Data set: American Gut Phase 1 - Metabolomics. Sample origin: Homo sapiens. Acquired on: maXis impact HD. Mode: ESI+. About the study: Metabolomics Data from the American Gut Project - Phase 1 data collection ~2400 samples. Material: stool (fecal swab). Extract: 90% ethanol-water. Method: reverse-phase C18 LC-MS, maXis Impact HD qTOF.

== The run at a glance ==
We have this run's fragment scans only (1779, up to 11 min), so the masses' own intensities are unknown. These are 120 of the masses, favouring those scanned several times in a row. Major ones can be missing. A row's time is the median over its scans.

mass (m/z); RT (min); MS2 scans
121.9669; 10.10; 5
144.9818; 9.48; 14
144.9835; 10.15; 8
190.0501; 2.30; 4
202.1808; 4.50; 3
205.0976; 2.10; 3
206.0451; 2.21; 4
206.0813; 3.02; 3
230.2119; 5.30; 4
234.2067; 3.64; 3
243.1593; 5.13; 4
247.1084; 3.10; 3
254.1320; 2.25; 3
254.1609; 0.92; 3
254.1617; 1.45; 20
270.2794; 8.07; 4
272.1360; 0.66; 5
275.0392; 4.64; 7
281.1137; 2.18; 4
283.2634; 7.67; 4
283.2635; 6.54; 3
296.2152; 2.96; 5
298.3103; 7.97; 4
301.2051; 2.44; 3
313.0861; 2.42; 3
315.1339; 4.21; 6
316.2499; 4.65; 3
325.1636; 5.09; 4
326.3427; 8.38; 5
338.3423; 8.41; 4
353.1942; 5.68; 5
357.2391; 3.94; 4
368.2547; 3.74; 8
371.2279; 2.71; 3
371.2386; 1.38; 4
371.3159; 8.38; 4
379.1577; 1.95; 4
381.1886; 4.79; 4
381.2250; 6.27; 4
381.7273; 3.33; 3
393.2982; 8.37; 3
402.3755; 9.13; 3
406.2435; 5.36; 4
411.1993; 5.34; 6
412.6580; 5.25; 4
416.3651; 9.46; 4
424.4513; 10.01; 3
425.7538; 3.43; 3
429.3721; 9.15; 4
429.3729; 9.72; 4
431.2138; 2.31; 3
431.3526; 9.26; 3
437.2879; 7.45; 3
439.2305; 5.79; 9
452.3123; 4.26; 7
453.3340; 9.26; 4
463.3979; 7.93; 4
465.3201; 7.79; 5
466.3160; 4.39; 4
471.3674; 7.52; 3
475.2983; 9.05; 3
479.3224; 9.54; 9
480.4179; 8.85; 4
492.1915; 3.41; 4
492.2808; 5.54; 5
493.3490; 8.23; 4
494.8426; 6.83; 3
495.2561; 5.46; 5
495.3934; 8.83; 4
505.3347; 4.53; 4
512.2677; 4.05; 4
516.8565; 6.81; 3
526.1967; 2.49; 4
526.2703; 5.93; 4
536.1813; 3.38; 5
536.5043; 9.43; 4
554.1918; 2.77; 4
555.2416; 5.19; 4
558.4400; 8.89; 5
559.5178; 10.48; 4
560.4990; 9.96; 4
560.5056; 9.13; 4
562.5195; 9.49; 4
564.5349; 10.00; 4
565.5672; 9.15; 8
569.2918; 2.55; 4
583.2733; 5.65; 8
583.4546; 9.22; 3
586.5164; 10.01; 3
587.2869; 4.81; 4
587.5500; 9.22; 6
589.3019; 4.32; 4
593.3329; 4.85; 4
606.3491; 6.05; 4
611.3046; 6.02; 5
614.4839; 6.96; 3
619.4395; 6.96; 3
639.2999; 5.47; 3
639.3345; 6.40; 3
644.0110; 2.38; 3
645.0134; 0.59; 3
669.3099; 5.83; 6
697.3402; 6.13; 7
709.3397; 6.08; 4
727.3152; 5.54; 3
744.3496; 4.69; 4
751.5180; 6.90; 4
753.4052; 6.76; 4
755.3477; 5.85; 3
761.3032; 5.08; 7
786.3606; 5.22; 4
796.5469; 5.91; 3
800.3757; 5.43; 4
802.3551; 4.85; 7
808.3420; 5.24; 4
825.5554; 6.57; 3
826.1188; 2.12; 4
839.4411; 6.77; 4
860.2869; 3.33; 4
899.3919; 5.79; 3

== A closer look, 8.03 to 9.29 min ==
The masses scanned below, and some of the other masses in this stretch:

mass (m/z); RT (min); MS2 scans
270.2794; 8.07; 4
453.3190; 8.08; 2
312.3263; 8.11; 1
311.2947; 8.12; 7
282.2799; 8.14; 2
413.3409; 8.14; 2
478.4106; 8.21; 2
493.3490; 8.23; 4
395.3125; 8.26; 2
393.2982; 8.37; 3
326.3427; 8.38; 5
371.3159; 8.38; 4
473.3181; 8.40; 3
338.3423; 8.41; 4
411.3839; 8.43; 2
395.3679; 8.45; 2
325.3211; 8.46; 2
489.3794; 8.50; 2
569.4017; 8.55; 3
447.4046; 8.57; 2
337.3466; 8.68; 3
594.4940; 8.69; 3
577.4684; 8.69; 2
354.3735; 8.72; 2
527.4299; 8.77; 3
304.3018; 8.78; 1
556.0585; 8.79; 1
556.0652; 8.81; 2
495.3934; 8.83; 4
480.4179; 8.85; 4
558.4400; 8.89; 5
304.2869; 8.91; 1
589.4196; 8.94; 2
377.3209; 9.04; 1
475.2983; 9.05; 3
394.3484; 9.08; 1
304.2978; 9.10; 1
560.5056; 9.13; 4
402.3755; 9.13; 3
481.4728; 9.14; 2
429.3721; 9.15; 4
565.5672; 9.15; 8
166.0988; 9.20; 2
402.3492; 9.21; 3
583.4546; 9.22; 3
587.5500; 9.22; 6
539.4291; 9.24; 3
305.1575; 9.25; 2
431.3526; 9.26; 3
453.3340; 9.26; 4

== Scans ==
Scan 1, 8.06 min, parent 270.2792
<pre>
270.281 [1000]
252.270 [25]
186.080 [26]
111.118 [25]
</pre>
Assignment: Ion C17H36NO+, likely [M+H]+ of C17H35NO; structure open.
Annotated peaks: 270.281: C17H36NO+ precursor | 252.270: C17H34N+ loss of H2O | 111.118: C8H15+

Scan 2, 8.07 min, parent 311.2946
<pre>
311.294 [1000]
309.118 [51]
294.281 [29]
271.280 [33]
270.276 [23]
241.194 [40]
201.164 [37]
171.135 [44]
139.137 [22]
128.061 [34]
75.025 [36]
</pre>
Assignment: The ion is C20H39O2+. A better scan would help confirm this.

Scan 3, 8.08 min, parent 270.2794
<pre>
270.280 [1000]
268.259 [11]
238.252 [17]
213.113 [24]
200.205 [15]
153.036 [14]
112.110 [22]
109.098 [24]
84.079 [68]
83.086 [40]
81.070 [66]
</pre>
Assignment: Tentative composition C17H36NO+.

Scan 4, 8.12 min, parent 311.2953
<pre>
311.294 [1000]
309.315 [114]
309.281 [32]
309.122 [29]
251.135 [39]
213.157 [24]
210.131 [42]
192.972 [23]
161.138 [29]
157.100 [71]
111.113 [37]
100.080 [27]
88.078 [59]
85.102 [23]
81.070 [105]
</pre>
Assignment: The ion is C20H39O2+. A better scan would help confirm this.

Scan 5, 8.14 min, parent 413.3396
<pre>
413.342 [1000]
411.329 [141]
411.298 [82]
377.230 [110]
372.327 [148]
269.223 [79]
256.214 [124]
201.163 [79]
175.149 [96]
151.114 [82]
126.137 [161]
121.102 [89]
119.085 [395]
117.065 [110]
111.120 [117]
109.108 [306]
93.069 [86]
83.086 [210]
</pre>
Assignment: The ion is C28H45O2+. A better scan would help confirm this.

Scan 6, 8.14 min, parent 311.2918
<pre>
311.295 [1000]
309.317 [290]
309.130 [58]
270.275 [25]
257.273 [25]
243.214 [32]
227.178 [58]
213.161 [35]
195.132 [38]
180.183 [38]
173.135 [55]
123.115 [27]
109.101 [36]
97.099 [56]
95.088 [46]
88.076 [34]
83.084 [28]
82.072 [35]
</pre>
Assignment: Fragments with one fitting formula: 109.101 C8H13+, 88.076 C4H10NO+.

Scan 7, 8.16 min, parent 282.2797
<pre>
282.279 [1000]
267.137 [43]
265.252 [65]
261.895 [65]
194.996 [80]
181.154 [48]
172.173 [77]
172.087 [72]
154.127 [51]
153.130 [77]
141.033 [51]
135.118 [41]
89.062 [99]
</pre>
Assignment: Tentative composition C18H36NO+.

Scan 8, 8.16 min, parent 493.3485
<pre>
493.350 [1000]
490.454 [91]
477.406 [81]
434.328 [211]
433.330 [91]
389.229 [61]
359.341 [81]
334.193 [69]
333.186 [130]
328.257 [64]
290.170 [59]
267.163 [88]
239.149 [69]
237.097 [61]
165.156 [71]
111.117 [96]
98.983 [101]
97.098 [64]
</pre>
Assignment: Tentative composition C27H50NaO6+. A better scan would help confirm this.

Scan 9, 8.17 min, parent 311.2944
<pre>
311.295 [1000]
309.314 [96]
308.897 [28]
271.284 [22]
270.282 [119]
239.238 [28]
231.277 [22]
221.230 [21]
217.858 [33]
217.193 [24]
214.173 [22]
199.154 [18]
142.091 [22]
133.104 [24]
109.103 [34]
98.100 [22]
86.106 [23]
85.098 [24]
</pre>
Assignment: Tentative composition C20H39O2+.

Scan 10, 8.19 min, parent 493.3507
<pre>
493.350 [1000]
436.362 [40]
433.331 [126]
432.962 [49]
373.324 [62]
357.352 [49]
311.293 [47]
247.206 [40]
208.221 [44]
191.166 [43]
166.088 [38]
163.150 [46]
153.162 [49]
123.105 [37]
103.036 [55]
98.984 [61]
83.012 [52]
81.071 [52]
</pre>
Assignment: Tentative composition C27H50NaO6+.

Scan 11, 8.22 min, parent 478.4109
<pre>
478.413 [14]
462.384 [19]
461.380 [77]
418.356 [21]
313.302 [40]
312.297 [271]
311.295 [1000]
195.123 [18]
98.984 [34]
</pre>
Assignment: The ion is C26H56NO6+. Some main peaks are unassigned, so the spectrum may be mixed.

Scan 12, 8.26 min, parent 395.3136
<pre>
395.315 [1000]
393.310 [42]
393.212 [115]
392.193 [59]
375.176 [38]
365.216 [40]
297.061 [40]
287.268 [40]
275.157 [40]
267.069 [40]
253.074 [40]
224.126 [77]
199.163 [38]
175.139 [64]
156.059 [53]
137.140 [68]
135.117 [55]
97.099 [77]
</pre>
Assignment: Tentative composition C24H43O4+. A better scan would help confirm this.

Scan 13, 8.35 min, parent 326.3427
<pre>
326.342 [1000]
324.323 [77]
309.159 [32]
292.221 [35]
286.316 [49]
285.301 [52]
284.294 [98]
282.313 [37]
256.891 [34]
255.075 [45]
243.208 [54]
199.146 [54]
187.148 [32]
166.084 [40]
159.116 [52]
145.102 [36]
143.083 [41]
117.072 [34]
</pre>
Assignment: Tentative composition C21H44NO+. A better scan would help confirm this.

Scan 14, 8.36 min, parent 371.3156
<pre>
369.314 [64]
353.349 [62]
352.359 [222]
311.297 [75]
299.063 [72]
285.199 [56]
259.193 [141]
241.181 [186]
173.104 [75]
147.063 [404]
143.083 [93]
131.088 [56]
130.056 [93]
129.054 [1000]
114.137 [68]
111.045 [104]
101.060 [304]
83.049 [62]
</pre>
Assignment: The ion is C22H43O4+. A better scan would help confirm this.
Annotated peaks: 311.297: C20H39O2+ loss of C2H4O2 | 241.181: C14H25O3+ | 129.054: C6H9O3+ | 111.045: C6H7O2+ | 101.060: C5H9O2+ | 83.049: C5H7O+

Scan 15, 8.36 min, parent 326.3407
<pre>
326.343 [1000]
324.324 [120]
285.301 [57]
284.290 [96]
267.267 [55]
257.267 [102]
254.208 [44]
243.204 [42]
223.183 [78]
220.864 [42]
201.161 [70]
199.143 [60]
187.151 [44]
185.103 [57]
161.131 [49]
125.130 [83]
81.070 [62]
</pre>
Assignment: Tentative composition C21H44NO+. A better scan would help confirm this.

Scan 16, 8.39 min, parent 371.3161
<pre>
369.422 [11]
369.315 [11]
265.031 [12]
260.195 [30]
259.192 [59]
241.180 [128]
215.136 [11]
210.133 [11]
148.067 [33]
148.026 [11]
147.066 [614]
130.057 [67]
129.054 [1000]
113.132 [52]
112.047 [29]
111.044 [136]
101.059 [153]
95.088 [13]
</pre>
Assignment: Neutral formula C22H42O4 ([M+H]+); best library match Di(2-ethylhexyl) adipate, SMILES O=C(CCCCC(=O)OCC(CC)CCCC)OCC(CC)CCCC.
Annotated peaks: 259.192: C14H27O4+ from *OC(=O)CCCCC(=O)OCC(CC)CCCC | 241.180: C14H25O3+ from *C(=O)CCCCC(=O)OCC(CC)CCCC | 147.066: C6H11O4+ | 129.054: C6H9O3+ | 111.044: C6H7O2+

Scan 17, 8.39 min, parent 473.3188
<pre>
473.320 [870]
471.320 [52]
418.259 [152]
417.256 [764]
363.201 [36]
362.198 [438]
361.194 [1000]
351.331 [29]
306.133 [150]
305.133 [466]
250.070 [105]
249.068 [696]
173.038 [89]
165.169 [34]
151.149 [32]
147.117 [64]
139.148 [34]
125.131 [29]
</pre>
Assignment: Ion C29H46O3P+, likely [M+H]+ of C29H45O3P; structure open. Likely class: Benzene and substituted derivatives.
Candidates for C29H45O3P [M+H]+, with the chance of each: CC(C)(C)c1ccc(OP(C)(=O)Oc2ccc(C(C)(C)C)cc2C(C)(C)C)c(C(C)(C)C)c1: 0.25 | bis(2,4-ditert-butylphenyl) methyl phosphite, COP(Oc1ccc(C(C)(C)C)cc1C(C)(C)C)Oc1ccc(C(C)(C)C)cc1C(C)(C)C: 0.14 | Cc1cc(C(C)(C)C)c(OP(O)Oc2ccc(C(C)(C)C)cc2C(C)(C)C)c(C(C)(C)C)c1: 0.11 | other: 0.50
Annotated peaks: 473.320: C29H46O3P+ precursor | 417.256: C25H38O3P+ loss of C4H8 | 361.194: C21H30O3P+ | 147.117: C11H15+

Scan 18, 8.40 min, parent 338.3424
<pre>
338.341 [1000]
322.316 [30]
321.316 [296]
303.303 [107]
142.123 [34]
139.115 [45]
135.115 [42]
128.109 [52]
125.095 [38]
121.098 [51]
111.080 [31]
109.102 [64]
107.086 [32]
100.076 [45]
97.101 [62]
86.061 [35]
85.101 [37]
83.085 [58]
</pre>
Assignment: Ion C22H44NO+, likely [M+H]+ of C22H43NO; structure open. Likely class: Fatty Acyls.
Annotated peaks: 338.341: C22H44NO+ precursor | 321.316: C22H41O+ loss of NH3 | 142.123: C8H16NO+ | 111.080: C7H11O+ | 109.102: C8H13+ | 107.086: C8H11+ | 100.076: C5H10NO+ | 97.101: C7H13+ | 86.061: C4H8NO+ | 85.101: C6H13+ | 83.085: C6H11+

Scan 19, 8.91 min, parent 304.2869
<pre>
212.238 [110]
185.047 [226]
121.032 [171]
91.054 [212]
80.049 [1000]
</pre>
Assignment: Tentative formulas, best first: C17H38NO3+, score 0.10. Fragments with one fitting formula: 91.054 C7H7+, 80.049 C5H6N+.

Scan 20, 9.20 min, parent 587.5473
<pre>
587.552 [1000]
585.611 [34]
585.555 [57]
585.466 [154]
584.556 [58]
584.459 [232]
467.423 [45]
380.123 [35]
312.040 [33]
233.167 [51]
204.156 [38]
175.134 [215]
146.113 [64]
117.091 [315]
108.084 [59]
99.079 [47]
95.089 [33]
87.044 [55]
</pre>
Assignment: Fragments with one fitting formula: 87.044 C4H7O2+.

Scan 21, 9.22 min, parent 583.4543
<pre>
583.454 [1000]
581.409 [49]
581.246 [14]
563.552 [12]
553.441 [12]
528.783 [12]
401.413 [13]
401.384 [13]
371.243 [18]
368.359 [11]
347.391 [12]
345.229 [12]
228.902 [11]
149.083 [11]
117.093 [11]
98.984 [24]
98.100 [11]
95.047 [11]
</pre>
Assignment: Mass differences fit CH2O to 553.441.

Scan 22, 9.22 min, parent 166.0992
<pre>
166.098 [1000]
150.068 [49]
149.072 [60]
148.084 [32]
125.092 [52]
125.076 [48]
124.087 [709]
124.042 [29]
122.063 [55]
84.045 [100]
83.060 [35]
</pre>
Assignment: Ion C8H12N3O+, likely [M+H]+ of C8H11N3O; structure open.
Candidates for C8H11N3O [M+H]+, with the chance of each: N-(2,4-diaminophenyl)acetamide, CC(=O)Nc1ccc(N)cc1N: 0.06 | CC(=O)Nc1ccc(C)c(N)n1 (in silico): 0.05 | CC(=O)Nc1nc(N)ccc1C (in silico): 0.04 | CC(=O)Nc1cc(C)cc(N)n1 (in silico): 0.04 | other: 0.81
Annotated peaks: 166.098: C8H12N3O+ precursor | 149.072: C8H9N2O+ loss of NH3 | 124.087: C6H10N3+ loss of C2H2O | 84.045: C4H6NO+ loss of C4H6N2 | 83.060: C4H7N2+ loss of C4H5NO

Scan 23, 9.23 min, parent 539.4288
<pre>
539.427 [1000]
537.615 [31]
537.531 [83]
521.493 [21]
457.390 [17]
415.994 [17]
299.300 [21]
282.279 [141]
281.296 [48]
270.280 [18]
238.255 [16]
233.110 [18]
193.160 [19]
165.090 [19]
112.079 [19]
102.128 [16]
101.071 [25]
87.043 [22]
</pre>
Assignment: Fragments with one fitting formula: 102.128 C6H16N+, 101.071 C4H9N2O+, 87.043 C4H7O2+.

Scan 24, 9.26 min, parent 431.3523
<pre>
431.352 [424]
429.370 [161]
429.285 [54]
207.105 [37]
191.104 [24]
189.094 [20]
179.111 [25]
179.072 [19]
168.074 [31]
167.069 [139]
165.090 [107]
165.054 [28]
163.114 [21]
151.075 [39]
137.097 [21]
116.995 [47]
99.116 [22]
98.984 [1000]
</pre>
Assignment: Tentative composition C28H47O3+. A better scan would help confirm this. Some main peaks are unassigned, so the spectrum may be mixed.

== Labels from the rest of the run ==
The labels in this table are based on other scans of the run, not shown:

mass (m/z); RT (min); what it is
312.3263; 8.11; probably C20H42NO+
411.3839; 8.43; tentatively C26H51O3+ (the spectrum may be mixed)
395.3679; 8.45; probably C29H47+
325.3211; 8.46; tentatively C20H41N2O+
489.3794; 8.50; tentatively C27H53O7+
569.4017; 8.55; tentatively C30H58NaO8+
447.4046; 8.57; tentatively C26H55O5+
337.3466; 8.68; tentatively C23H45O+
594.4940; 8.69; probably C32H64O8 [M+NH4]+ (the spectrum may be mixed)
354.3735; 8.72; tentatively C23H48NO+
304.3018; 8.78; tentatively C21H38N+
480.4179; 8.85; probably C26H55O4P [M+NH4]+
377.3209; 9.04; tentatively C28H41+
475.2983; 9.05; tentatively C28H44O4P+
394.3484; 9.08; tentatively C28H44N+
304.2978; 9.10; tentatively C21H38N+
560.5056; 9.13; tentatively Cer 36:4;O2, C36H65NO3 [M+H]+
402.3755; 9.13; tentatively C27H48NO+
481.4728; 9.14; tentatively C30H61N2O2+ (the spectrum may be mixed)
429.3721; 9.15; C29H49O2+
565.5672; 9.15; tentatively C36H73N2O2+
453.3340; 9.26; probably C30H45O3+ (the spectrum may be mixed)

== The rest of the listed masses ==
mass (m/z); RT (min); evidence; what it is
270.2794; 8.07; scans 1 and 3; probably C17H35NO [M+H]+
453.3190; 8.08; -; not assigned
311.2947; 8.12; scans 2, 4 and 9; probably C20H39O2+
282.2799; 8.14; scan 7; tentatively C18H36NO+
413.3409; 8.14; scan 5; probably C28H45O2+
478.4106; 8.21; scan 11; probably C26H56NO6+ (the spectrum may be mixed)
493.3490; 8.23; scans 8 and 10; tentatively C27H50NaO6+
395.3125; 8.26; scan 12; tentatively C24H43O4+
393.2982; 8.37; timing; probably [M+Na]+ of the molecule that gives 371.3159 (putatively Di(2-ethylhexyl) adipate), usually a lab contaminant
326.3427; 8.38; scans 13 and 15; tentatively C21H44NO+
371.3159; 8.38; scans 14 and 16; putatively Di(2-ethylhexyl) adipate, C22H42O4 [M+H]+, usually a lab contaminant
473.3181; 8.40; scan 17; probably C29H45O3P [M+H]+
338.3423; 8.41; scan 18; probably C22H43NO [M+H]+
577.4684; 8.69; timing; probably [M+H]+ of the molecule that gives 594.4940 (C32H64O8)
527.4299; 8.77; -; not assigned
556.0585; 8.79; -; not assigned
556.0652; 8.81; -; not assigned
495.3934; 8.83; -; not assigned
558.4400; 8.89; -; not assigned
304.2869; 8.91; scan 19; not assigned
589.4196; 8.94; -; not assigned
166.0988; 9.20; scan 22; probably C8H11N3O [M+H]+
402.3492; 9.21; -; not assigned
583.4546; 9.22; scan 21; not assigned
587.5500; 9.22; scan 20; not assigned
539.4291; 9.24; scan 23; not assigned
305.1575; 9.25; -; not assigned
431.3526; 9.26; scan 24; tentatively C28H47O3+ (the spectrum may be mixed)

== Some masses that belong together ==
- At 8.38 min, 2 masses probably come from one molecule, putatively Di(2-ethylhexyl) adipate (C22H42O4), usually a lab contaminant: 371.3159 [M+H]+ and 393.2982 [M+Na]+.
- At 8.69 min, 2 masses probably come from one molecule, C32H64O8: 594.4940 [M+NH4]+ and 577.4684 [M+H]+.